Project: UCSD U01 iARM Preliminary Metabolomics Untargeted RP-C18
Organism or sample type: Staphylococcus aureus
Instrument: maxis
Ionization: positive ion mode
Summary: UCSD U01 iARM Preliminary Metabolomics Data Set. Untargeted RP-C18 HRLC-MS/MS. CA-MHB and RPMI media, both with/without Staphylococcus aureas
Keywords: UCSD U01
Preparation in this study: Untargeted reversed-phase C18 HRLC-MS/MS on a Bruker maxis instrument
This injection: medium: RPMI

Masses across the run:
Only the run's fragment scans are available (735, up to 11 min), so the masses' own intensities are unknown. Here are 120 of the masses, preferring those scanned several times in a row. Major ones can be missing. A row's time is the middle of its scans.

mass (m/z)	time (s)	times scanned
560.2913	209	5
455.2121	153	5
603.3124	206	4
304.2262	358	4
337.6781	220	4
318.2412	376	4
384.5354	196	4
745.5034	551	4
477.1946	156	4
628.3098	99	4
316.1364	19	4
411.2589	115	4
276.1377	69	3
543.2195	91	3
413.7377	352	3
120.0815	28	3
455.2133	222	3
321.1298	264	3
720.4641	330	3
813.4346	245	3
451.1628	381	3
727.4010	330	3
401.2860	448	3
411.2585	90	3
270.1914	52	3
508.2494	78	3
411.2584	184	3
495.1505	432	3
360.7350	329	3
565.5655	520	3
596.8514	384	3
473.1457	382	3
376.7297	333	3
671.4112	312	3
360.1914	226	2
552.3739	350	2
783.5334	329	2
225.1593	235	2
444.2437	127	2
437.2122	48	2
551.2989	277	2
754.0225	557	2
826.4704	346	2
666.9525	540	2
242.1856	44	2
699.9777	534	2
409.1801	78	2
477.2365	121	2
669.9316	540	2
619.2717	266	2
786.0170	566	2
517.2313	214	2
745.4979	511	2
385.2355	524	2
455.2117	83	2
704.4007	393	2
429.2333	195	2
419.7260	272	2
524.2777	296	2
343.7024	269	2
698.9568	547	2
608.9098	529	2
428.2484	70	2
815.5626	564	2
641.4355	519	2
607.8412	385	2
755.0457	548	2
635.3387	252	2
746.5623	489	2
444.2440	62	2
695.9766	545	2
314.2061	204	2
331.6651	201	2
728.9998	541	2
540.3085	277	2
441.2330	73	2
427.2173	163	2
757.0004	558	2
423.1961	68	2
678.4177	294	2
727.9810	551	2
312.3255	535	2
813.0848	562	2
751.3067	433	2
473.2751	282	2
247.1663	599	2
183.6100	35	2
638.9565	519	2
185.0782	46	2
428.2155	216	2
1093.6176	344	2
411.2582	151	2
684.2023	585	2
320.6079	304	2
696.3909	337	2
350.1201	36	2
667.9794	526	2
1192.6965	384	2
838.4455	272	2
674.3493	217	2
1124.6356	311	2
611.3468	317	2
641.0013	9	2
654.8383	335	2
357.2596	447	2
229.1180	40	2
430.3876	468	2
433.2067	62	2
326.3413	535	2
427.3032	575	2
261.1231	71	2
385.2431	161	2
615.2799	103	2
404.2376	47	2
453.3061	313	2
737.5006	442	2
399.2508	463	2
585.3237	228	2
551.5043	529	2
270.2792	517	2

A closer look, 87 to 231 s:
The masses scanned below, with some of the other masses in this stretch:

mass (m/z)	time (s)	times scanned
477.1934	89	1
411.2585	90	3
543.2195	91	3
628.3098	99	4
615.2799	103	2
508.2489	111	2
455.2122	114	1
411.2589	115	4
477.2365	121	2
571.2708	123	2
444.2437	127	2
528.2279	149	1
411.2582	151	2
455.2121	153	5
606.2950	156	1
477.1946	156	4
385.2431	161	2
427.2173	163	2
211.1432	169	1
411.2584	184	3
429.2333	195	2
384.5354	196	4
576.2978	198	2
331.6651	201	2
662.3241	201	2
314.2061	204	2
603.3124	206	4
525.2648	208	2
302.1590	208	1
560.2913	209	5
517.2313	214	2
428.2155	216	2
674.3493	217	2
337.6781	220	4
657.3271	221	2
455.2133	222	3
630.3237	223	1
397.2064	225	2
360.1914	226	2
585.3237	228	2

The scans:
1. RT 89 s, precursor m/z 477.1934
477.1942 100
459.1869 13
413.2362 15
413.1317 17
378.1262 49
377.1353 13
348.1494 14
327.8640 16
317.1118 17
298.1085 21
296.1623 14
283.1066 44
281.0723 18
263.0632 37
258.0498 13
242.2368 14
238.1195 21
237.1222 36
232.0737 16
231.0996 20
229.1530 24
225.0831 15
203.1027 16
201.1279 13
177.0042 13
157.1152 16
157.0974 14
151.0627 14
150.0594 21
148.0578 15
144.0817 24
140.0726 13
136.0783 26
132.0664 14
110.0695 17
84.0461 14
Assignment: Ion formula probably C20H30N4NaO8+. This ion alone may not settle the call.
Peak formulas, by exact mass: 84.0461 = C4H6NO+ | 110.0695 = C3H9N3Na+ | 132.0664 = C5H10NO3+ | 140.0726 = C7H10NO2+ | 144.0817 = C10H10N+ | 151.0627 = C6H7N4O+ | 157.0974 = C7H13N2O2+ | 348.1494 = C18H22NO6+ loss of C2H8N3NaO2 | 378.1262 = C15H21N3NaO7+ loss of C5H9NO | 459.1869 = C20H28N4NaO7+ loss of H2O | 477.1942 = C20H30N4NaO8+ precursor

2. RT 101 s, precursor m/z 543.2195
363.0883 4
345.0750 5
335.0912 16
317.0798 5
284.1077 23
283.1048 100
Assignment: Ion formula C28H32N4NaO6+; adduct and structure open. Likely class: Carboxylic acids and derivatives.

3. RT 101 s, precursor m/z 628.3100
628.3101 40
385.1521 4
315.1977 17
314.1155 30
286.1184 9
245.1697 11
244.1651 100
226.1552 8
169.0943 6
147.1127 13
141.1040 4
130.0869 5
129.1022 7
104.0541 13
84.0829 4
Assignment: Likely formula C27H45N7O8S ([M+H]+, ion C27H46N7O8S+).
Peak formulas, by exact mass: 84.0829 = C5H10N+ | 104.0541 = C4H10NS+ | 129.1022 = C6H13N2O+ | 130.0869 = C6H12NO2+ | 141.1040 = C7H13N2O+ | 147.1127 = C6H15N2O2+ | 226.1552 = C11H20N3O2+ | 244.1651 = C11H22N3O3+ | 628.3101 = C27H46N7O8S+ precursor
Possible structures for C27H45N7O8S [M+H]+ (probability): CSCCC(NC(=O)C(C)NC(=O)C1CCC(=O)N1)C(=O)NC(C)C(=O)N1CCCC1C(=O)NC(CCCCN)C(=O)O (in silico), p=20% | none of these, p=80%

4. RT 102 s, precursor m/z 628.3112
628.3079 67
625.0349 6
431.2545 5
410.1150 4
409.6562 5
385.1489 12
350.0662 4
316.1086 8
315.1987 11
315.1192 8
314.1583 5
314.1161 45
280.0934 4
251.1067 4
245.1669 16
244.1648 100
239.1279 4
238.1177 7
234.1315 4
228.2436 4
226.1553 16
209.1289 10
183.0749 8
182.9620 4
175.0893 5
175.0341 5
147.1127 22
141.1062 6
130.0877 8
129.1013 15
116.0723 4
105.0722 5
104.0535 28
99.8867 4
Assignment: Likely formula C27H45N7O8S ([M+H]+, ion C27H46N7O8S+). Likely class: Polypeptides.
Peak formulas, by exact mass: 104.0535 = C4H10NS+ | 105.0722 = C5H13S+ | 116.0723 = C5H10NO2+ | 130.0877 = C6H12NO2+ | 147.1127 = C6H15N2O2+ | 209.1289 = C11H17N2O2+ | 226.1553 = C11H20N3O2+ | 228.2436 = C13H30N3+ | 244.1648 = C11H22N3O3+ | 628.3079 = C27H46N7O8S+ precursor
Possible structures for C27H45N7O8S [M+H]+ (probability): CSCCC(NC(=O)C(C)NC(=O)C1CCC(=O)N1)C(=O)NC(C)C(=O)N1CCCC1C(=O)NC(CCCCN)C(=O)O (in silico), p=20% | none of these, p=80%

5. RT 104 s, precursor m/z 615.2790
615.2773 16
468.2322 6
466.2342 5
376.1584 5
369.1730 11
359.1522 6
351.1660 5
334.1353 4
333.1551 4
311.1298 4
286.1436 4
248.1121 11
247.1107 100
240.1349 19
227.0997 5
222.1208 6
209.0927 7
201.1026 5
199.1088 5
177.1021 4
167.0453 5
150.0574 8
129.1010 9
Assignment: Likely formula C26H42N6O9S ([M+H]+, ion C26H43N6O9S+).
Peak formulas, by exact mass: 167.0453 = C7H7N2O3+ | 177.1021 = C10H13N2O+ | 199.1088 = C9H15N2O3+ | 201.1026 = C12H13N2O+ | 209.0927 = C10H13N2O3+ | 222.1208 = C6H16N5O4+ | 227.0997 = C5H15N4O6+ | 240.1349 = C11H18N3O3+ | 615.2773 = C26H43N6O9S+ precursor
Possible structures for C26H42N6O9S [M+H]+ (probability): CSCCC(NC(=O)C1CCCN1C(=O)C(CCC(=O)O)NC(=O)C(CCCCN)NC(=O)C1CCC(=O)N1)C(=O)O (in silico), p=23% | none of these, p=77%

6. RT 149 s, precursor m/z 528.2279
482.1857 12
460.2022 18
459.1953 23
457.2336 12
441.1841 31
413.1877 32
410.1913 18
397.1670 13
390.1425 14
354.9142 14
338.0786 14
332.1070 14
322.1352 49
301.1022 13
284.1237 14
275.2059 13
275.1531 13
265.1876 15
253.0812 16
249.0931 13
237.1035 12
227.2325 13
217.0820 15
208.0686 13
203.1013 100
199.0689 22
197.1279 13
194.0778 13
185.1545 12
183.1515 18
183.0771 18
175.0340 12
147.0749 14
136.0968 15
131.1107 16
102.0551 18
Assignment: Neutral losses: C2H6O to 482.1857. Low-mass fragments fit 136.0968 C5H14NO3+, 102.0551 C4H8NO2+.

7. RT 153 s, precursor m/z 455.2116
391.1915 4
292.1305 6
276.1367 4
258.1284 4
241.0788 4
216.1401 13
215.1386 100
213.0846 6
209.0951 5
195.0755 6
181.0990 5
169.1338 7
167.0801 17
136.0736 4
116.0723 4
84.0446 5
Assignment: Likely formula C20H30N4O8 ([M+H]+, ion C20H31N4O8+).
Peak formulas, by exact mass: 84.0446 = C4H6NO+ | 116.0723 = C5H10NO2+ | 169.1338 = C9H17N2O+ | 181.0990 = C9H13N2O2+ | 195.0755 = C9H11N2O3+ | 213.0846 = C4H13N4O6+ | 215.1386 = C10H19N2O3+ | 292.1305 = C14H18N3O4+ loss of C6H13NO4
Possible structures for C20H30N4O8 [M+H]+ (probability): CC(C)C(NC(=O)C1CCCN1C(=O)C(CCC(=O)O)NC(=O)C1CCC(=O)N1)C(=O)O (in silico), p=22% | none of these, p=78%

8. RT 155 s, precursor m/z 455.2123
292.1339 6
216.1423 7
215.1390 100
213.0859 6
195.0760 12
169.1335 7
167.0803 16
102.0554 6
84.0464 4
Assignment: Likely formula C20H30N4O8 ([M+H]+, ion C20H31N4O8+).
Peak formulas, by exact mass: 84.0464 = C4H6NO+ | 102.0554 = C4H8NO2+ | 169.1335 = C9H17N2O+ | 195.0760 = C9H11N2O3+ | 215.1390 = C10H19N2O3+ | 292.1339 = C19H18NO2+
Possible structures for C20H30N4O8 [M+H]+ (probability): CC(C)C(NC(=O)C1CCCN1C(=O)C(CCC(=O)O)NC(=O)C1CCC(=O)N1)C(=O)O (in silico), p=22% | none of these, p=78%

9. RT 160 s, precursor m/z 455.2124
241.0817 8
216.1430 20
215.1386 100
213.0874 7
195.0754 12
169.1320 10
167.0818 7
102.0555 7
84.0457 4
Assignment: Ion formula C20H31N4O8+; adduct and structure open. Likely class: Polypeptides.
Peak formulas, by exact mass: 84.0457 = C4H6NO+ | 102.0555 = C4H8NO2+ | 167.0818 = C8H11N2O2+ | 213.0874 = C9H13N2O4+ | 215.1386 = C10H19N2O3+ | 241.0817 = C10H13N2O5+

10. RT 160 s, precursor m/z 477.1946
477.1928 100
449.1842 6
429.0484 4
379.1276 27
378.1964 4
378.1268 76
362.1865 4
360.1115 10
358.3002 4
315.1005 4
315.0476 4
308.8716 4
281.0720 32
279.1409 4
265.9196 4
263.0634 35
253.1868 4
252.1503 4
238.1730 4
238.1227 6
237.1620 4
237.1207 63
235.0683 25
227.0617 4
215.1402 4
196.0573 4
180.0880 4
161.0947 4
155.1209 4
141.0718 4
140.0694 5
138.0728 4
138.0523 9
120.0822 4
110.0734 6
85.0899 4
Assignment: Comes out with scan 7, and the two masses fit one molecule, C20H30N4O8, as [M+H]+ there and [M+Na]+ here. That would make the ion C20H30N4NaO8+.
Peak formulas, by exact mass: 120.0822 = C8H10N+ | 141.0718 = C11H9+ | 161.0947 = C9H14NaO+ | 180.0880 = C6H14NO5+ | 315.0476 = C14H12NaO7+ loss of C6H18N4O | 360.1115 = C18H18NO7+ | 477.1928 = C20H30N4NaO8+ precursor
Possible structures for C20H30N4O8 [M+Na]+ (probability): CC(C)C(NC(=O)C1CCCN1C(=O)C(CCC(=O)O)NC(=O)C1CCC(=O)N1)C(=O)O (in silico), p=23% | none of these, p=77%

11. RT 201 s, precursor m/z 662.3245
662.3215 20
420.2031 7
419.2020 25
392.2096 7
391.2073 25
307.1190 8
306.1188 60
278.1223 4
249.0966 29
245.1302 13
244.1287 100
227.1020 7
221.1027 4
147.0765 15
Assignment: Likely formula C29H43N9O9 ([M+H]+, ion C29H44N9O9+).
Peak formulas, by exact mass: 147.0765 = C5H11N2O3+ | 662.3215 = C29H44N9O9+ precursor
Possible structures for C29H43N9O9 [M+H]+ (probability): CC(C)CC(NC(=O)CNC(=O)C(Cc1cnc[nH]1)NC(=O)C1CCC(=O)N1)C(=O)N1CCCC1C(=O)NC(CCC(N)=O)C(=O)O (in silico), p=12% | CCC(C)C(NC(=O)CNC(=O)C(Cc1cnc[nH]1)NC(=O)C1CCC(=O)N1)C(=O)N1CCCC1C(=O)NC(CCC(N)=O)C(=O)O (in silico), p=9% | none of these, p=79%

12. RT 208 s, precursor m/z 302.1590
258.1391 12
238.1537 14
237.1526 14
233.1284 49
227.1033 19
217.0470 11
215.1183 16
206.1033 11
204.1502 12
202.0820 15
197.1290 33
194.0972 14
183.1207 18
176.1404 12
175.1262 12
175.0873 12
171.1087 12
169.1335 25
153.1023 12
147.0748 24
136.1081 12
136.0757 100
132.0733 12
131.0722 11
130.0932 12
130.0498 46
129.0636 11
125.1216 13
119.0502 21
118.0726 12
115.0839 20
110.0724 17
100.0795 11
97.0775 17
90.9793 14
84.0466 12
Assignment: Low-mass fragments fit 97.0775 C5H9N2+.

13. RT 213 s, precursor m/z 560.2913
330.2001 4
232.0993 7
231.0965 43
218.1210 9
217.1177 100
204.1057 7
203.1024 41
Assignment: Likely formula C24H41N5O10 ([M+H]+, ion C24H42N5O10+).
Peak formulas, by exact mass: 203.1024 = C8H15N2O4+
Possible structures for C24H41N5O10 [M+H]+ (probability): CCC(C)C(NC(=O)C(CCC(=O)O)NC(=O)C(N)C(C)O)C(=O)N1CCCC1C(=O)NC(C(=O)O)C(C)O (in silico), p=12% | CC(C)CC(NC(=O)C(CCC(=O)O)NC(=O)C(N)C(C)O)C(=O)N1CCCC1C(=O)NC(C(=O)O)C(C)O (in silico), p=7% | none of these, p=81%

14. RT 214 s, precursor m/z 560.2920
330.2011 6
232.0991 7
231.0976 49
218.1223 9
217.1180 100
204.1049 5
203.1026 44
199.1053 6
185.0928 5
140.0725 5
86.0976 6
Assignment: Likely formula C24H41N5O10 ([M+H]+, ion C24H42N5O10+).
Peak formulas, by exact mass: 86.0976 = C5H12N+ | 140.0725 = C7H10NO2+ | 185.0928 = C8H13N2O3+ | 199.1053 = C4H15N4O5+ | 203.1026 = C8H15N2O4+ | 217.1180 = C9H17N2O4+ | 231.0976 = C9H15N2O5+
Possible structures for C24H41N5O10 [M+H]+ (probability): CCC(C)C(NC(=O)C(CCC(=O)O)NC(=O)C(N)C(C)O)C(=O)N1CCCC1C(=O)NC(C(=O)O)C(C)O (in silico), p=12% | CC(C)CC(NC(=O)C(CCC(=O)O)NC(=O)C(N)C(C)O)C(=O)N1CCCC1C(=O)NC(C(=O)O)C(C)O (in silico), p=7% | none of these, p=81%

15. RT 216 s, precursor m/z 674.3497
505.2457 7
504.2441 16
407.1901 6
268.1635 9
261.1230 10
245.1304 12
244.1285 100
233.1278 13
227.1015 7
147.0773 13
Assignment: Likely formula C32H47N7O9 ([M+H]+, ion C32H48N7O9+).
Peak formulas, by exact mass: 147.0773 = C5H11N2O3+
Possible structures for C32H47N7O9 [M+H]+ (probability): CC(N)C(=O)NC(C(=O)N1CCCC1C(=O)NC(Cc1ccc(O)cc1)C(=O)N1CCCC1C(=O)NC(CCC(N)=O)C(=O)O)C(C)C, p=51% | none of these, p=49%

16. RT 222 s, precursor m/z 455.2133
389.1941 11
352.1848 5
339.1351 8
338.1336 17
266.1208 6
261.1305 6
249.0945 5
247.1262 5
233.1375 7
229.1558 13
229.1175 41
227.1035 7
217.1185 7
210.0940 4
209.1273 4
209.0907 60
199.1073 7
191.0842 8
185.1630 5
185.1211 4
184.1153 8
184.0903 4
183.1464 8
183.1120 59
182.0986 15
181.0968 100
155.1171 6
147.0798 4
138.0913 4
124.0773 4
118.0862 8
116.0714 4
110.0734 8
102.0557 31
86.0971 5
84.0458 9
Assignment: Ion formula C20H31N4O8+; adduct and structure open.
Peak formulas, by exact mass: 84.0458 = C4H6NO+ | 86.0971 = C5H12N+ | 102.0557 = C4H8NO2+ | 116.0714 = C5H10NO2+ | 118.0862 = C5H12NO2+ | 124.0773 = C7H10NO+ | 138.0913 = C8H12NO+ | 155.1171 = C8H15N2O+ | 181.0968 = C9H13N2O2+ | 183.1120 = C9H15N2O2+ | 199.1073 = C9H15N2O3+ | 217.1185 = C9H17N2O4+ | 227.1035 = C10H15N2O4+ | 229.1558 = C11H21N2O3+ | 233.1375 = C11H21O5+ | 247.1262 = C17H15N2+ | 249.0945 = C17H13O2+ | 266.1208 = C17H16NO2+ | 338.1336 = C15H20N3O6+ loss of C5H11NO2 | 389.1941 = C17H29N2O8+ loss of C3H2N2

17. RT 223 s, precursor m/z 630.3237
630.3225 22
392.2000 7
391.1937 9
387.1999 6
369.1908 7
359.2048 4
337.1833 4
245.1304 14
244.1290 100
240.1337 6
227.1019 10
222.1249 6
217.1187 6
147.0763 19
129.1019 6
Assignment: Likely formula C30H43N7O8 ([M+H]+, ion C30H44N7O8+). Likely class: Polypeptides.
Peak formulas, by exact mass: 129.1019 = C6H13N2O+ | 147.0763 = C5H11N2O3+ | 222.1249 = C11H16N3O2+ | 630.3225 = C30H44N7O8+ precursor
Possible structures for C30H43N7O8 [M+H]+ (probability): NCCCCC(NC(=O)C1CCC(=O)N1)C(=O)NC(Cc1ccccc1)C(=O)N1CCCC1C(=O)NC(CCC(N)=O)C(=O)O (in silico), p=23% | none of these, p=77%

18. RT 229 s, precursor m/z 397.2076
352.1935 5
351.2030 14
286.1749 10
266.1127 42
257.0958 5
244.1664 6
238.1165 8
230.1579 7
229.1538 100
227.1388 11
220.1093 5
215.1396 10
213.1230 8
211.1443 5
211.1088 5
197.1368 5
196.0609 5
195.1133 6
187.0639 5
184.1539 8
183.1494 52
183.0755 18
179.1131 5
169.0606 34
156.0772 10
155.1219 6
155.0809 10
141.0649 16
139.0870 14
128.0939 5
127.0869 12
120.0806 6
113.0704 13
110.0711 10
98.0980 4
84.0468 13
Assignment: Likely formula C18H28N4O6 ([M+H]+, ion C18H29N4O6+).
Peak formulas, by exact mass: 98.0980 = C6H12N+ | 110.0711 = C5H8N3+ | 113.0704 = C5H9N2O+ | 120.0806 = C8H10N+ | 127.0869 = C6H11N2O+ | 139.0870 = C7H11N2O+ | 141.0649 = C6H9N2O2+ | 155.0809 = C7H11N2O2+ | 156.0772 = C6H10N3O2+ | 169.0606 = C7H9N2O3+ | 179.1131 = C5H15N4O3+ | 183.0755 = C8H11N2O3+ | 183.1494 = C10H19N2O+ | 195.1133 = C10H15N2O2+ | 196.0609 = C9H10NO4+ | 211.1088 = C10H15N2O3+ loss of C8H14N2O3 | 211.1443 = C11H19N2O2+ loss of C7H10N2O4 | 213.1230 = C10H17N2O3+ loss of C8H12N2O3 | 215.1396 = C10H19N2O3+ loss of C8H10N2O3 | 220.1093 = C11H14N3O2+ loss of C7H15NO4 | 227.1388 = C11H19N2O3+ loss of C7H10N2O3 | 229.1538 = C11H21N2O3+ loss of C7H8N2O3 | 244.1664 = C11H22N3O3+ loss of C7H7NO3 | 266.1127 = C12H16N3O4+ loss of C6H13NO2 | 286.1749 = C13H24N3O4+ loss of C5H5NO2 | 351.2030 = C17H27N4O4+ loss of CH2O2
Possible structures for C18H28N4O6 [M+H]+ (probability): CCC(C)C(NC(=O)C1CCCN1C(=O)CNC(=O)C1CCC(=O)N1)C(=O)O (in silico), p=12% | CC(C)CC(NC(=O)C1CCCN1C(=O)CNC(=O)C1CCC(=O)N1)C(=O)O (in silico), p=6% | none of these, p=82%

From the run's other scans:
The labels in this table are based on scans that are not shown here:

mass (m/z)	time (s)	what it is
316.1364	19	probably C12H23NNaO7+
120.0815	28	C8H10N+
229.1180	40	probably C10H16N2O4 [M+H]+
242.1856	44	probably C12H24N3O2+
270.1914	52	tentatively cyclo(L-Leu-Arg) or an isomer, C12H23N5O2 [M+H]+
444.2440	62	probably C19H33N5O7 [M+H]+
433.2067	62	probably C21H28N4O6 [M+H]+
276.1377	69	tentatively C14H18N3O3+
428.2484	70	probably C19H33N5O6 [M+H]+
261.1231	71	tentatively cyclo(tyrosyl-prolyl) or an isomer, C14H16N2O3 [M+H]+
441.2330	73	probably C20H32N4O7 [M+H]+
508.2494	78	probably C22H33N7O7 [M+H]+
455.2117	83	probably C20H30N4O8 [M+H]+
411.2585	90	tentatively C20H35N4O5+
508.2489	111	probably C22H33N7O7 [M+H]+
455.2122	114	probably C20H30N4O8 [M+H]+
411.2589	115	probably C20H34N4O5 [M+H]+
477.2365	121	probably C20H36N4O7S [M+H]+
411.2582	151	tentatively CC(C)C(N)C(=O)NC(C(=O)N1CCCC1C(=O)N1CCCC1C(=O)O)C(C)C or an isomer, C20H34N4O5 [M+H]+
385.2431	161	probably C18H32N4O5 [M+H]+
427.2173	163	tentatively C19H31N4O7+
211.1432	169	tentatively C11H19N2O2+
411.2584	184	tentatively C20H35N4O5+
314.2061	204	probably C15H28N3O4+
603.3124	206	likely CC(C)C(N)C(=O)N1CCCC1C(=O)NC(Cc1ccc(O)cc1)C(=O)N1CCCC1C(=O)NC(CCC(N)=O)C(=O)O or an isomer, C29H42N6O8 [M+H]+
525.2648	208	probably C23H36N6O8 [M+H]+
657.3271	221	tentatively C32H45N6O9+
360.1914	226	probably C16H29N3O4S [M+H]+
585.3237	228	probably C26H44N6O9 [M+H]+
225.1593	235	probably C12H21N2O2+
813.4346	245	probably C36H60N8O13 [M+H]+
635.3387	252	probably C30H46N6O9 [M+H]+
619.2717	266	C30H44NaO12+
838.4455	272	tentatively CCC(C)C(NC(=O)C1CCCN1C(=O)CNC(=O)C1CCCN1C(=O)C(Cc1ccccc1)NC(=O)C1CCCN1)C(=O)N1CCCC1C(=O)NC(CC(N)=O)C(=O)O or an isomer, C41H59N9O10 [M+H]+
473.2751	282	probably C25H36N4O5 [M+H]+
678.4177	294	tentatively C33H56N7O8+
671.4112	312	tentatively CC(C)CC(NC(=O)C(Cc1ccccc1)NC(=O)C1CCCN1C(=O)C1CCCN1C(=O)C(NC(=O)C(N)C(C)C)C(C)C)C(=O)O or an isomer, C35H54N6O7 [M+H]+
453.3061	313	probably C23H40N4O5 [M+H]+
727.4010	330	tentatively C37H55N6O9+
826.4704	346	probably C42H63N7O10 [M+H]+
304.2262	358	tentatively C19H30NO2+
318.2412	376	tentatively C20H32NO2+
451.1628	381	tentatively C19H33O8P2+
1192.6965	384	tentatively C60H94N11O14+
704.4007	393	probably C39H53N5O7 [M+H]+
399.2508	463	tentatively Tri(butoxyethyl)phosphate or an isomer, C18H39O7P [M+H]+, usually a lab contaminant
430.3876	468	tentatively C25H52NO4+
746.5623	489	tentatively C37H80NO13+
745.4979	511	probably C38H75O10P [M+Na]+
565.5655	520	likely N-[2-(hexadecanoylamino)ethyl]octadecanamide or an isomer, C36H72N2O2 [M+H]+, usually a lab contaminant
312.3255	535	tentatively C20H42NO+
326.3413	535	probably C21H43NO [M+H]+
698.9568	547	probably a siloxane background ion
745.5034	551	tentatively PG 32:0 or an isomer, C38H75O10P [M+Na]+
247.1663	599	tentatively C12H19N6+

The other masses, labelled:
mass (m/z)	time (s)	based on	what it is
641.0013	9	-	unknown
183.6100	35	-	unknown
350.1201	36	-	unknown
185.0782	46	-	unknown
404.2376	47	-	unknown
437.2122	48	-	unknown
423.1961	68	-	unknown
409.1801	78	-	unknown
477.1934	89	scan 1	tentatively C20H30N4NaO8+
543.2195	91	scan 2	C28H32N4NaO6+
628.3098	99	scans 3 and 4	probably C27H45N7O8S [M+H]+
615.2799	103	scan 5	probably C26H42N6O9S [M+H]+
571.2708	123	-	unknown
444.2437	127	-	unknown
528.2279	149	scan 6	unknown
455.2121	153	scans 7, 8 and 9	probably C20H30N4O8 [M+H]+
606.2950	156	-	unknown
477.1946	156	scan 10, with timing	probably [M+Na]+ of the molecule that gives 455.2121 (C20H30N4O8)
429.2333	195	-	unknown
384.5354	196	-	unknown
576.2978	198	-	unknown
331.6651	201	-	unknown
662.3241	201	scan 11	probably C29H43N9O9 [M+H]+
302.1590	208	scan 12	unknown
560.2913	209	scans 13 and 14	probably C24H41N5O10 [M+H]+
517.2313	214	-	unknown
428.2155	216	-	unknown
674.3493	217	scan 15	probably C32H47N7O9 [M+H]+
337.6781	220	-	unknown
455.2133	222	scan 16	C20H31N4O8+
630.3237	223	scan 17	probably C30H43N7O8 [M+H]+
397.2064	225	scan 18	probably C18H28N4O6 [M+H]+
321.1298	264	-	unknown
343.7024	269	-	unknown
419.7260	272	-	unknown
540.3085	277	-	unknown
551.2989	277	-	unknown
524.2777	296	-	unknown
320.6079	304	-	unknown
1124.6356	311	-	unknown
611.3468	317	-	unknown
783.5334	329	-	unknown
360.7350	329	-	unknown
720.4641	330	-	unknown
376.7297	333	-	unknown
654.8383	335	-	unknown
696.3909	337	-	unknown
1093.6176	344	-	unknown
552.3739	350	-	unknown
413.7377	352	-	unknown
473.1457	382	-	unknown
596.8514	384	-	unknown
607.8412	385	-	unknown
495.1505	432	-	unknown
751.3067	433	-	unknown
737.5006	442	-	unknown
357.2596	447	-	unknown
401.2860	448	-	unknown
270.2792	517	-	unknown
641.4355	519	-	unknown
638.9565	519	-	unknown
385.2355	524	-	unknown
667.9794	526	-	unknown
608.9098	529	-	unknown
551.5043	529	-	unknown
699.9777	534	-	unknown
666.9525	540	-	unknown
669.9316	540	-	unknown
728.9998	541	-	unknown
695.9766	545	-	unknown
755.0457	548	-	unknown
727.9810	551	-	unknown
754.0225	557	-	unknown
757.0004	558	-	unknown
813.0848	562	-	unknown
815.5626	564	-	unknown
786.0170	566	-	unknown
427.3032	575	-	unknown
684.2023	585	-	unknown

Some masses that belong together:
- At 153 s, 2 masses probably come from one molecule, C20H30N4O8: 455.2121 [M+H]+ and 477.1946 [M+Na]+.